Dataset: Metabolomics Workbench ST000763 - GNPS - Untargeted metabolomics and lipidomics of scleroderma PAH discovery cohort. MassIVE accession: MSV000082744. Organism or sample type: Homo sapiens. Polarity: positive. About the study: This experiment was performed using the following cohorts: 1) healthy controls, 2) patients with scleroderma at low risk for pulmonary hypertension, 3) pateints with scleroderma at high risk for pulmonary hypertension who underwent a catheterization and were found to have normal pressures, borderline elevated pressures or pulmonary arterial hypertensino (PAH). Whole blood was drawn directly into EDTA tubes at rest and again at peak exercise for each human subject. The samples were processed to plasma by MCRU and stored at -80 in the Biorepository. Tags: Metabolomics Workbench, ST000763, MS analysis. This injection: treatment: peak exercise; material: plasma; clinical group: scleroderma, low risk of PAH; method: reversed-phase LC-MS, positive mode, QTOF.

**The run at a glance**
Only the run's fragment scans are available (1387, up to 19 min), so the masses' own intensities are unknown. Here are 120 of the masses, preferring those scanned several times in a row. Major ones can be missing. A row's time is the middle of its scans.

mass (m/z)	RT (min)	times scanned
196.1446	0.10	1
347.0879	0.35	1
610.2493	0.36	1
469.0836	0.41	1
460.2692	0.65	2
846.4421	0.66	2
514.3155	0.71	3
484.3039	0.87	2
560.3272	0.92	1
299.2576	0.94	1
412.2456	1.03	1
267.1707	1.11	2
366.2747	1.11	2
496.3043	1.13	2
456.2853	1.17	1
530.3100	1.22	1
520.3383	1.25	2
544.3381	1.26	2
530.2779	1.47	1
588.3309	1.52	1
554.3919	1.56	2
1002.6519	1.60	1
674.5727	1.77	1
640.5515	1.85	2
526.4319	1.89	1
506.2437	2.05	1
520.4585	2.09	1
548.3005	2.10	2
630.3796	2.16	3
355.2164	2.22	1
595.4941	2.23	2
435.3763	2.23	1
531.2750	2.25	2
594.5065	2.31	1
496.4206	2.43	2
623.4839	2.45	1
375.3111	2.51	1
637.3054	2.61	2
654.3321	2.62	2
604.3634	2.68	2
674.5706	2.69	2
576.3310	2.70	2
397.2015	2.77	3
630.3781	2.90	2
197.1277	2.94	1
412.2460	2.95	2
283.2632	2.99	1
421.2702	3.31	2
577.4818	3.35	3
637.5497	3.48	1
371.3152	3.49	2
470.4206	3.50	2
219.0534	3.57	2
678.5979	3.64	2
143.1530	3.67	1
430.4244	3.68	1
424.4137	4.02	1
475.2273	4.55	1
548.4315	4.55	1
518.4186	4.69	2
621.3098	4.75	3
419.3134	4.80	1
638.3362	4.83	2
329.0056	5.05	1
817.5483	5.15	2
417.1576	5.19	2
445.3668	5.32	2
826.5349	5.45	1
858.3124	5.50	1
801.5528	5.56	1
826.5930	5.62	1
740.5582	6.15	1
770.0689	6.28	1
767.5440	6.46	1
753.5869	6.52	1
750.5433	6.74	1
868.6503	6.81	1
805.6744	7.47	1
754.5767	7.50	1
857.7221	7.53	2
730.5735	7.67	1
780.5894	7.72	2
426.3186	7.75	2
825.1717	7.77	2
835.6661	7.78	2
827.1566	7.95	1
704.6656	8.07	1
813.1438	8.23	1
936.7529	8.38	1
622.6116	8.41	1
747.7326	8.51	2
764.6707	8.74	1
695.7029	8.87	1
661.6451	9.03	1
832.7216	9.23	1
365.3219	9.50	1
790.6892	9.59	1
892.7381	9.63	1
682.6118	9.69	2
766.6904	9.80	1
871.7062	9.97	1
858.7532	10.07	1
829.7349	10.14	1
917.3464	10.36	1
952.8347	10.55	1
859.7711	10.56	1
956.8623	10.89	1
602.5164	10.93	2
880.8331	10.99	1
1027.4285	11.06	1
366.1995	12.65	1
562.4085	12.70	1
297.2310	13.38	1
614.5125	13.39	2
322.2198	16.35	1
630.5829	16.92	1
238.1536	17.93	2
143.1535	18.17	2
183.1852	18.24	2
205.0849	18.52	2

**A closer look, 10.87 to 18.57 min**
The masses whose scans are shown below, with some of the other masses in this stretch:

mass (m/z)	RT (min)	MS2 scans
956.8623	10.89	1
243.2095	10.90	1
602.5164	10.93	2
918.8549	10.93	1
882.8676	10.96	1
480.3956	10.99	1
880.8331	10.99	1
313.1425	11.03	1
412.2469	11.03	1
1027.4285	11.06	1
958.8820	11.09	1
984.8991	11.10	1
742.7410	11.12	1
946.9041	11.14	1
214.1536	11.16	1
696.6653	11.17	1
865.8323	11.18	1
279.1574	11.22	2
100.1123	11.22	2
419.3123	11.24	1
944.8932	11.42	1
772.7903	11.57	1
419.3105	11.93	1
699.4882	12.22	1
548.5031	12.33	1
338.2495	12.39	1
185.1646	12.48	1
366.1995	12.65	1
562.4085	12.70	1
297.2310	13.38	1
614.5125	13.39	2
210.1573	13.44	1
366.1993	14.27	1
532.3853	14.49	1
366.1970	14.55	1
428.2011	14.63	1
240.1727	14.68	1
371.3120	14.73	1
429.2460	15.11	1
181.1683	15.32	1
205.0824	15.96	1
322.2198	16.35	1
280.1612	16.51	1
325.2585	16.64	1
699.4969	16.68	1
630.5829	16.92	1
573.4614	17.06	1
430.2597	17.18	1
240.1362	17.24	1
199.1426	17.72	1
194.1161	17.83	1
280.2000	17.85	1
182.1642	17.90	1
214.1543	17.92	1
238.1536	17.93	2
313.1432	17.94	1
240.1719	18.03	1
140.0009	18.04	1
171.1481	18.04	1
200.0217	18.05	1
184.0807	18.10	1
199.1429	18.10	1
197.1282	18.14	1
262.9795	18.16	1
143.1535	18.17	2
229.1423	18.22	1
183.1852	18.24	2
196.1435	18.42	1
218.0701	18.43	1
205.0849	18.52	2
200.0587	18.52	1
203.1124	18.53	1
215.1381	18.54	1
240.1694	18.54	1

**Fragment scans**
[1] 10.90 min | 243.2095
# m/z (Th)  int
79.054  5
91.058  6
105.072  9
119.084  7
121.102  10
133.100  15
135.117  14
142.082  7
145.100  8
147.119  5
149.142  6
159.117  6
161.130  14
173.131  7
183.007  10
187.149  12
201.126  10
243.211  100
Ion formula C18H27+; adduct and structure open. This scan alone may not settle the call.

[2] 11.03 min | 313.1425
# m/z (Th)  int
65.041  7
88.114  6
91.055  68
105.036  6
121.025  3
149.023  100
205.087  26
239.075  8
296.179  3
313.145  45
Likely Benzyl butyl phthalate, CCCCOC(=O)c1ccccc1C(=O)OCc1ccccc1 or a close isomer (C19H20O4, [M+H]+). Estimated probability 0.81. Likely class: Benzene and substituted derivatives.
Fragment ions: 91.055 C7H7+; 149.023 C8H5O3+; 205.087 C12H13O3+; 313.145 C19H21O4+ (precursor)
Possible structures for C19H20O4 [M+H]+ (probability): Benzyl butyl phthalate, CCCCOC(=O)c1ccccc1C(=O)OCc1ccccc1, p=0.45; none of these, p=0.55

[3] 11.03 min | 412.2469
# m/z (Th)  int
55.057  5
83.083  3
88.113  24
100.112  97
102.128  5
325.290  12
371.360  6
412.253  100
Fragments with one fitting formula: 102.128 C6H16N+, 100.112 C6H14N+, 88.113 C5H14N+. Candidate ion formulas, none certain: C25H34NO4+ 0.33; C18H39NO7P+ 0.08. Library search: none.

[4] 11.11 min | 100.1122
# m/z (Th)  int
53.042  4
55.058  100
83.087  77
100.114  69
Ion formula C6H14N+; adduct and structure open. May be an in-source fragment.

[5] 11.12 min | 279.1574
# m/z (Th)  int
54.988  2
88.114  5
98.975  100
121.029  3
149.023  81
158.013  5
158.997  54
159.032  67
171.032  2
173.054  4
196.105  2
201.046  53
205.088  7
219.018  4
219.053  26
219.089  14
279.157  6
Reads as calcium adduct ion (CaC10H27N2O4+). Estimated probability 0.73.

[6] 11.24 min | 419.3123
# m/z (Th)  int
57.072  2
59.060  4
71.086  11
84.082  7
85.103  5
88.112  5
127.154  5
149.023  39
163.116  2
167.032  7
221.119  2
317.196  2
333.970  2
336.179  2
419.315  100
Fragments with one fitting formula: 88.112 C5H14N+, 84.082 C5H10N+, 71.086 C5H11+, 59.060 C2H7N2+. No formula scored well. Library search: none.

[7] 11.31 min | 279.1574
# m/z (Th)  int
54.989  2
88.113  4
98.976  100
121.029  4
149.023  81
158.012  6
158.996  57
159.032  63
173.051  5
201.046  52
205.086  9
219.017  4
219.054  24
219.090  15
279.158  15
Reads as calcium adduct ion (CaC10H27N2O4+). Estimated probability 0.73.

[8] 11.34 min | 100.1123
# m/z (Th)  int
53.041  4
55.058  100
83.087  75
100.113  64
Ion formula C6H14N+; adduct and structure open.

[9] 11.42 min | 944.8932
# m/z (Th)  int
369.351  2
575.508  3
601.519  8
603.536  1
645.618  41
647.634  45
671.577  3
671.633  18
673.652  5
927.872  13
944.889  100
Mass differences fit NH3 to 927.872. No formula scored well. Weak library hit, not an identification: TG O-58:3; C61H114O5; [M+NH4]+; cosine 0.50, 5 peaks.

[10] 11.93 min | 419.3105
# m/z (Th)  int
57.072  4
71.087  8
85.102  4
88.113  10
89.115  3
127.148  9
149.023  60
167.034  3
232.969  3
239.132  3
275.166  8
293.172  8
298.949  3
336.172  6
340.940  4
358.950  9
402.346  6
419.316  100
Fragments with one fitting formula: 127.148 C9H19+, 88.113 C5H14N+, 85.102 C6H13+. No formula scored well. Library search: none.

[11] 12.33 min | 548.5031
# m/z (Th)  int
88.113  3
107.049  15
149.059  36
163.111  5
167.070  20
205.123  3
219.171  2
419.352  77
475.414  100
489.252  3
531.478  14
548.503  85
Likely Irganox 1076, CCCCCCCCCCCCCCCCCCOC(=O)CCc1cc(C(C)(C)C)c(O)c(C(C)(C)C)c1 or a close isomer (C35H62O3, [M+NH4]+). Estimated probability 0.87. Likely class: Fatty Acyls.
Fragment ions: 107.049 C7H7O+; 149.059 C9H9O2+; 163.111 C11H15O+; 167.070 C9H11O3+; 419.352 C27H47O3+; 475.414 C31H55O3+ loss of C4H11N; 531.478 C35H63O3+ loss of NH3; 548.503 C35H66NO3+ (precursor)
Possible structures for C35H62O3 [M+NH4]+ (probability): Irganox 1076, CCCCCCCCCCCCCCCCCCOC(=O)CCc1cc(C(C)(C)C)c(O)c(C(C)(C)C)c1, p=0.45; octadecyl 3-(2,3-ditert-butyl-4-hydroxyphenyl)propanoate, CCCCCCCCCCCCCCCCCCOC(=O)CCc1ccc(O)c(C(C)(C)C)c1C(C)(C)C, p=0.03; none of these, p=0.52

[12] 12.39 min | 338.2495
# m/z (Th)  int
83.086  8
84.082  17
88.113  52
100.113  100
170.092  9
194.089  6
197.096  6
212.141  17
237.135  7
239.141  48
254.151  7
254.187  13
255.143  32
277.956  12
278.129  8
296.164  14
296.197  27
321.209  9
Fragments with one fitting formula: 100.113 C6H14N+, 88.113 C5H14N+, 84.082 C5H10N+, 83.086 C6H11+. No formula scored well. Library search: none.

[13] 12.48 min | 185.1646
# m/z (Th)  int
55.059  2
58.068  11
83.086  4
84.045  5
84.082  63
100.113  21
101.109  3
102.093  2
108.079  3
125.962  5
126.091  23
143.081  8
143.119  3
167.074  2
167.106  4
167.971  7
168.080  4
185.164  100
Ion formula probably C10H21N2O+. Estimated probability 0.89.
Fragment ions: 83.086 C6H11+; 84.045 C4H6NO+; 84.082 C5H10N+; 100.113 C6H14N+ loss of C4H7NO; 126.091 C7H12NO+ loss of C3H9N; 143.119 C7H15N2O+ loss of C3H6; 185.164 C10H21N2O+ (precursor)

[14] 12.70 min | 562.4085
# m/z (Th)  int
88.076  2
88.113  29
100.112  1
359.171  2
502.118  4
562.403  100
Fragments with one fitting formula: 100.112 C6H14N+, 88.076 C4H10NO+. No formula scored well. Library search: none.

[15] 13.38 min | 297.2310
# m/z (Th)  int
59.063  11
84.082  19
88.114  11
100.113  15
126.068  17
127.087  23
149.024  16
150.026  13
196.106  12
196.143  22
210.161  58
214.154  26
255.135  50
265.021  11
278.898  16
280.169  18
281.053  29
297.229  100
Fragments with one fitting formula: 100.113 C6H14N+. No formula scored well. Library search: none.

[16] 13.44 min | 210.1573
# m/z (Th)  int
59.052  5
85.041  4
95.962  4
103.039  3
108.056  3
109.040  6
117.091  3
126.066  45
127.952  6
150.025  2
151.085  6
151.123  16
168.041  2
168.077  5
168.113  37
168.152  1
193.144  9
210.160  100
Ion C11H20N3O+, likely [M+H]+ of C11H19N3O; structure open. Estimated probability 0.79.
Fragment ions: 85.041 C3H5N2O+; 108.056 C5H6N3+; 109.040 C5H5N2O+; 126.066 C5H8N3O+ loss of C6H12; 151.123 C9H15N2+ loss of C2H5NO; 168.113 C8H14N3O+ loss of C3H6; 210.160 C11H20N3O+ (precursor)

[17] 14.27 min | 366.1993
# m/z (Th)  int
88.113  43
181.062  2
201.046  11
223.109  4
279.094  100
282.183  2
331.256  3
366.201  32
Candidate ion formulas, none certain: C22H28N3S+ 0.69. Under C22H28N3S+: assigned ions: 279.094 C17H15N2S+, 88.113 C5H14N+. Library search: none.

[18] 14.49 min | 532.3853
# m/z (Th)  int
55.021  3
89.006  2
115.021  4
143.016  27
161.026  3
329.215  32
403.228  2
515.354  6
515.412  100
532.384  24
Ion formula probably C28H54NO8+. This scan alone may not settle the call. Some main peaks are unassigned, so the spectrum may be mixed.

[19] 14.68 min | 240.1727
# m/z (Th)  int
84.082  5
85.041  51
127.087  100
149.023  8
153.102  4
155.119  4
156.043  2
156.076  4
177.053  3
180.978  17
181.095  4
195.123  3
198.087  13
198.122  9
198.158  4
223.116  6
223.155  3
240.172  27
Fragments with one fitting formula: 85.041 C3H5N2O+, 84.082 C5H10N+. No formula scored well. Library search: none.

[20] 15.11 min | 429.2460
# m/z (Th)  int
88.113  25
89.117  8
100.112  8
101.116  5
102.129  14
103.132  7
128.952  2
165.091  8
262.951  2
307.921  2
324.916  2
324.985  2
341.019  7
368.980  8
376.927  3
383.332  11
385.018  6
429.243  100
Fragments with one fitting formula: 102.129 C6H16N+, 100.112 C6H14N+, 88.113 C5H14N+. No formula scored well. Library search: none.

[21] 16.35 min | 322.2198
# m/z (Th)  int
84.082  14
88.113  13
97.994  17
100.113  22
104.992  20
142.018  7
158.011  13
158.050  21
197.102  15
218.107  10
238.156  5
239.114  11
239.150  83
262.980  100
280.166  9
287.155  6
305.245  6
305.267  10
Fragments with one fitting formula: 100.113 C6H14N+, 88.113 C5H14N+, 84.082 C5H10N+. No formula scored well. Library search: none.

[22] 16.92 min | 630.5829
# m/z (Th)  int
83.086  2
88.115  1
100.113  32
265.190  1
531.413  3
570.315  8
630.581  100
Fragments with one fitting formula: 100.113 C6H14N+, 83.086 C6H11+. Candidate ion formulas, none certain: C41H76NO3+ 0.38. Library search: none.

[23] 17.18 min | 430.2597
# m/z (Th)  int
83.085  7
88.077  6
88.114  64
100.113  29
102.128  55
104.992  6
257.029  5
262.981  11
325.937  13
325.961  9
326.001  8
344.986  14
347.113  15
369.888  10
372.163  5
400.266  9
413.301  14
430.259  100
Fragments with one fitting formula: 102.128 C6H16N+, 100.113 C6H14N+, 88.077 C4H10NO+, 83.085 C6H11+. No formula scored well. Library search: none.

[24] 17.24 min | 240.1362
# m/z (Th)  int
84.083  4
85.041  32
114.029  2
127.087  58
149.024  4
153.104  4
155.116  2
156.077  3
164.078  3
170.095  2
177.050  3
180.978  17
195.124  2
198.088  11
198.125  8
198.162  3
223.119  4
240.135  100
Mass differences fit C2H2O to 198.125. Fragments with one fitting formula: 85.041 C3H5N2O+. No formula scored well. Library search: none.

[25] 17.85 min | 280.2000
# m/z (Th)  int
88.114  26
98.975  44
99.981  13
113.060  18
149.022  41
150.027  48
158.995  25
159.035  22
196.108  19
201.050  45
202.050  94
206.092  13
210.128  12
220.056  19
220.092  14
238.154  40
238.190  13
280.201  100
Mass differences fit C2H2O to 238.190, C3H6 to 238.154. Fragments with one fitting formula: 113.060 C6H9O2+. No formula scored well. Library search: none.

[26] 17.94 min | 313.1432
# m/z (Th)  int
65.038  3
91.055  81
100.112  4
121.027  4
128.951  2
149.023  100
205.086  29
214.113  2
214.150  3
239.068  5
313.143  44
Likely Benzyl butyl phthalate, CCCCOC(=O)c1ccccc1C(=O)OCc1ccccc1 or a close isomer (C19H20O4, [M+H]+). Estimated probability 0.81. Likely class: Benzene and substituted derivatives.
Fragment ions: 91.055 C7H7+; 149.023 C8H5O3+; 205.086 C12H13O3+; 313.143 C19H21O4+ (precursor)
Possible structures for C19H20O4 [M+H]+ (probability): Benzyl butyl phthalate, CCCCOC(=O)c1ccccc1C(=O)OCc1ccccc1, p=0.45; none of these, p=0.55

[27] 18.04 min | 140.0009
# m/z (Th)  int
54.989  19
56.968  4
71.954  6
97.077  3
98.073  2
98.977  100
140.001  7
Likely inorganic or metal-containing ion. Estimated probability 0.80.

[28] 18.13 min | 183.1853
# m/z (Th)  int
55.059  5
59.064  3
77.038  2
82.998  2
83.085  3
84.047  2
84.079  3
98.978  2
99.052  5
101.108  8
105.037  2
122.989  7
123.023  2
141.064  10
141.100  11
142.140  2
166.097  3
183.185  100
Ion formula probably C11H23N2+. This scan alone may not settle the call.

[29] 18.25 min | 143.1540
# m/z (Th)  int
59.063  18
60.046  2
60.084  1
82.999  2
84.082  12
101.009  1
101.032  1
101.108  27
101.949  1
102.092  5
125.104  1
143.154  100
Ion C8H19N2+, likely [M+H]+ of C8H18N2; structure open. Estimated probability 0.87. Likely class: Organonitrogen compounds.
Fragment ions: 84.082 C5H10N+ loss of C3H9N; 101.108 C5H13N2+ loss of C3H6; 143.154 C8H19N2+ (precursor)
Possible structures for C8H18N2 [M+H]+ (probability): N,N'-di(propan-2-yl)ethene-1,2-diamine, CC(C)NC=CNC(C)C, p=0.06; N,N'-di(propan-2-yl)ethanimidamide, CC(=NC(C)C)NC(C)C, p=0.06; none of these, p=0.88

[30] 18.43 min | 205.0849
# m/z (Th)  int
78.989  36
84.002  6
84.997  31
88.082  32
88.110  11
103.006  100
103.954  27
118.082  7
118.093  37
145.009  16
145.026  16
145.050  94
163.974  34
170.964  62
Reads as calcium adduct ion (CaC6H17N2O3+). This scan alone may not settle the call. Estimated probability 0.70.

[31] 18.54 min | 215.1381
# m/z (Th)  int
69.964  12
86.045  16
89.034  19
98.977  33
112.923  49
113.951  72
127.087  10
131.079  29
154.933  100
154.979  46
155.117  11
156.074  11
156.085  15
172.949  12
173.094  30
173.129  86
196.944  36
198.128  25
Mass differences fit C2H2O to 173.129, C2H4O2 to 155.117. No formula scored well. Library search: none.

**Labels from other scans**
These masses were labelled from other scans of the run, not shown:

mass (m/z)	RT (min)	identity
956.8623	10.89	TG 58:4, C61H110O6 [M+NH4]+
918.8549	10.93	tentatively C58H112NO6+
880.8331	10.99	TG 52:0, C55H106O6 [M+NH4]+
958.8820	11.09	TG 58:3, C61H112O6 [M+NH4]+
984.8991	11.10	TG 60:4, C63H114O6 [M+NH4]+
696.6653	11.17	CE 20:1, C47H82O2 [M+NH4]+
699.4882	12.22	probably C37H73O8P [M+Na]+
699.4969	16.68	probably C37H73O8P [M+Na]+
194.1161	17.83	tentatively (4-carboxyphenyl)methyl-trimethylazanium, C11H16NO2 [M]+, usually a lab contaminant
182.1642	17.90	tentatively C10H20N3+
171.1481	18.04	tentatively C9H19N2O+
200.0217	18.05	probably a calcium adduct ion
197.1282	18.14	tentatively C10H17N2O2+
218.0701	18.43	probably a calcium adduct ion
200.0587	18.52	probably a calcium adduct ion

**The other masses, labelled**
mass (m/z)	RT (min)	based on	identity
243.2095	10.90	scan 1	probably C18H27+
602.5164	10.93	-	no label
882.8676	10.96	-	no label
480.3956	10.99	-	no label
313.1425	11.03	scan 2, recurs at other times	likely Benzyl butyl phthalate or an isomer, C19H20O4 [M+H]+, usually a lab contaminant (perhaps background, or a peak's tail)
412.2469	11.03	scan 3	no label
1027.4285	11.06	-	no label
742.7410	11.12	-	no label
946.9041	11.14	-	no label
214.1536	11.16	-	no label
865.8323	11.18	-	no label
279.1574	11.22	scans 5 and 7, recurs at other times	probably a calcium adduct ion (perhaps background, or a peak's tail)
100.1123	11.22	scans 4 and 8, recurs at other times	probably C6H14N+ (perhaps background, or a peak's tail)
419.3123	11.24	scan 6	no label
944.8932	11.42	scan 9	no label
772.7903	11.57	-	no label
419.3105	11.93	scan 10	no label
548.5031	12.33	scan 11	likely Irganox 1076 or an isomer, C35H62O3 [M+NH4]+, usually a lab contaminant
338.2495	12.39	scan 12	no label
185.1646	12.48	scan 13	tentatively C10H21N2O+
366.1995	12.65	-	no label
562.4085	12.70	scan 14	no label
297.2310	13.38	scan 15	no label
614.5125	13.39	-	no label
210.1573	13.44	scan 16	probably C11H19N3O [M+H]+
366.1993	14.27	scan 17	no label
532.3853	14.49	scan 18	tentatively C28H54NO8+ (the spectrum may be mixed)
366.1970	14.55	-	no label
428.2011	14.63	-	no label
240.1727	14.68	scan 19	no label
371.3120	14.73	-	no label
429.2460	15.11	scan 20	no label
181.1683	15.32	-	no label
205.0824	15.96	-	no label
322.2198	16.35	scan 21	no label
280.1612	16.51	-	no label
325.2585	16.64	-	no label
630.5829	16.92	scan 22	no label
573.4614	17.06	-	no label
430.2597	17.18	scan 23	no label
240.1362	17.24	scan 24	no label
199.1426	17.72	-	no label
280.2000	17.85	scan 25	no label
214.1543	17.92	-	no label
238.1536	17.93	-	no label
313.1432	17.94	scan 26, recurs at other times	likely Benzyl butyl phthalate or an isomer, C19H20O4 [M+H]+, usually a lab contaminant (perhaps background, or a peak's tail)
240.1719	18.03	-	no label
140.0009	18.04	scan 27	probably an inorganic or metal-containing ion
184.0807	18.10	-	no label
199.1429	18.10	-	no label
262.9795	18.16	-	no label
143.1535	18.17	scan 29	probably C8H18N2 [M+H]+
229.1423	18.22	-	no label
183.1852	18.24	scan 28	tentatively C11H23N2+
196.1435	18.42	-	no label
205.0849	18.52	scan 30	probably a calcium adduct ion
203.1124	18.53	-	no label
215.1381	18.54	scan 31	no label
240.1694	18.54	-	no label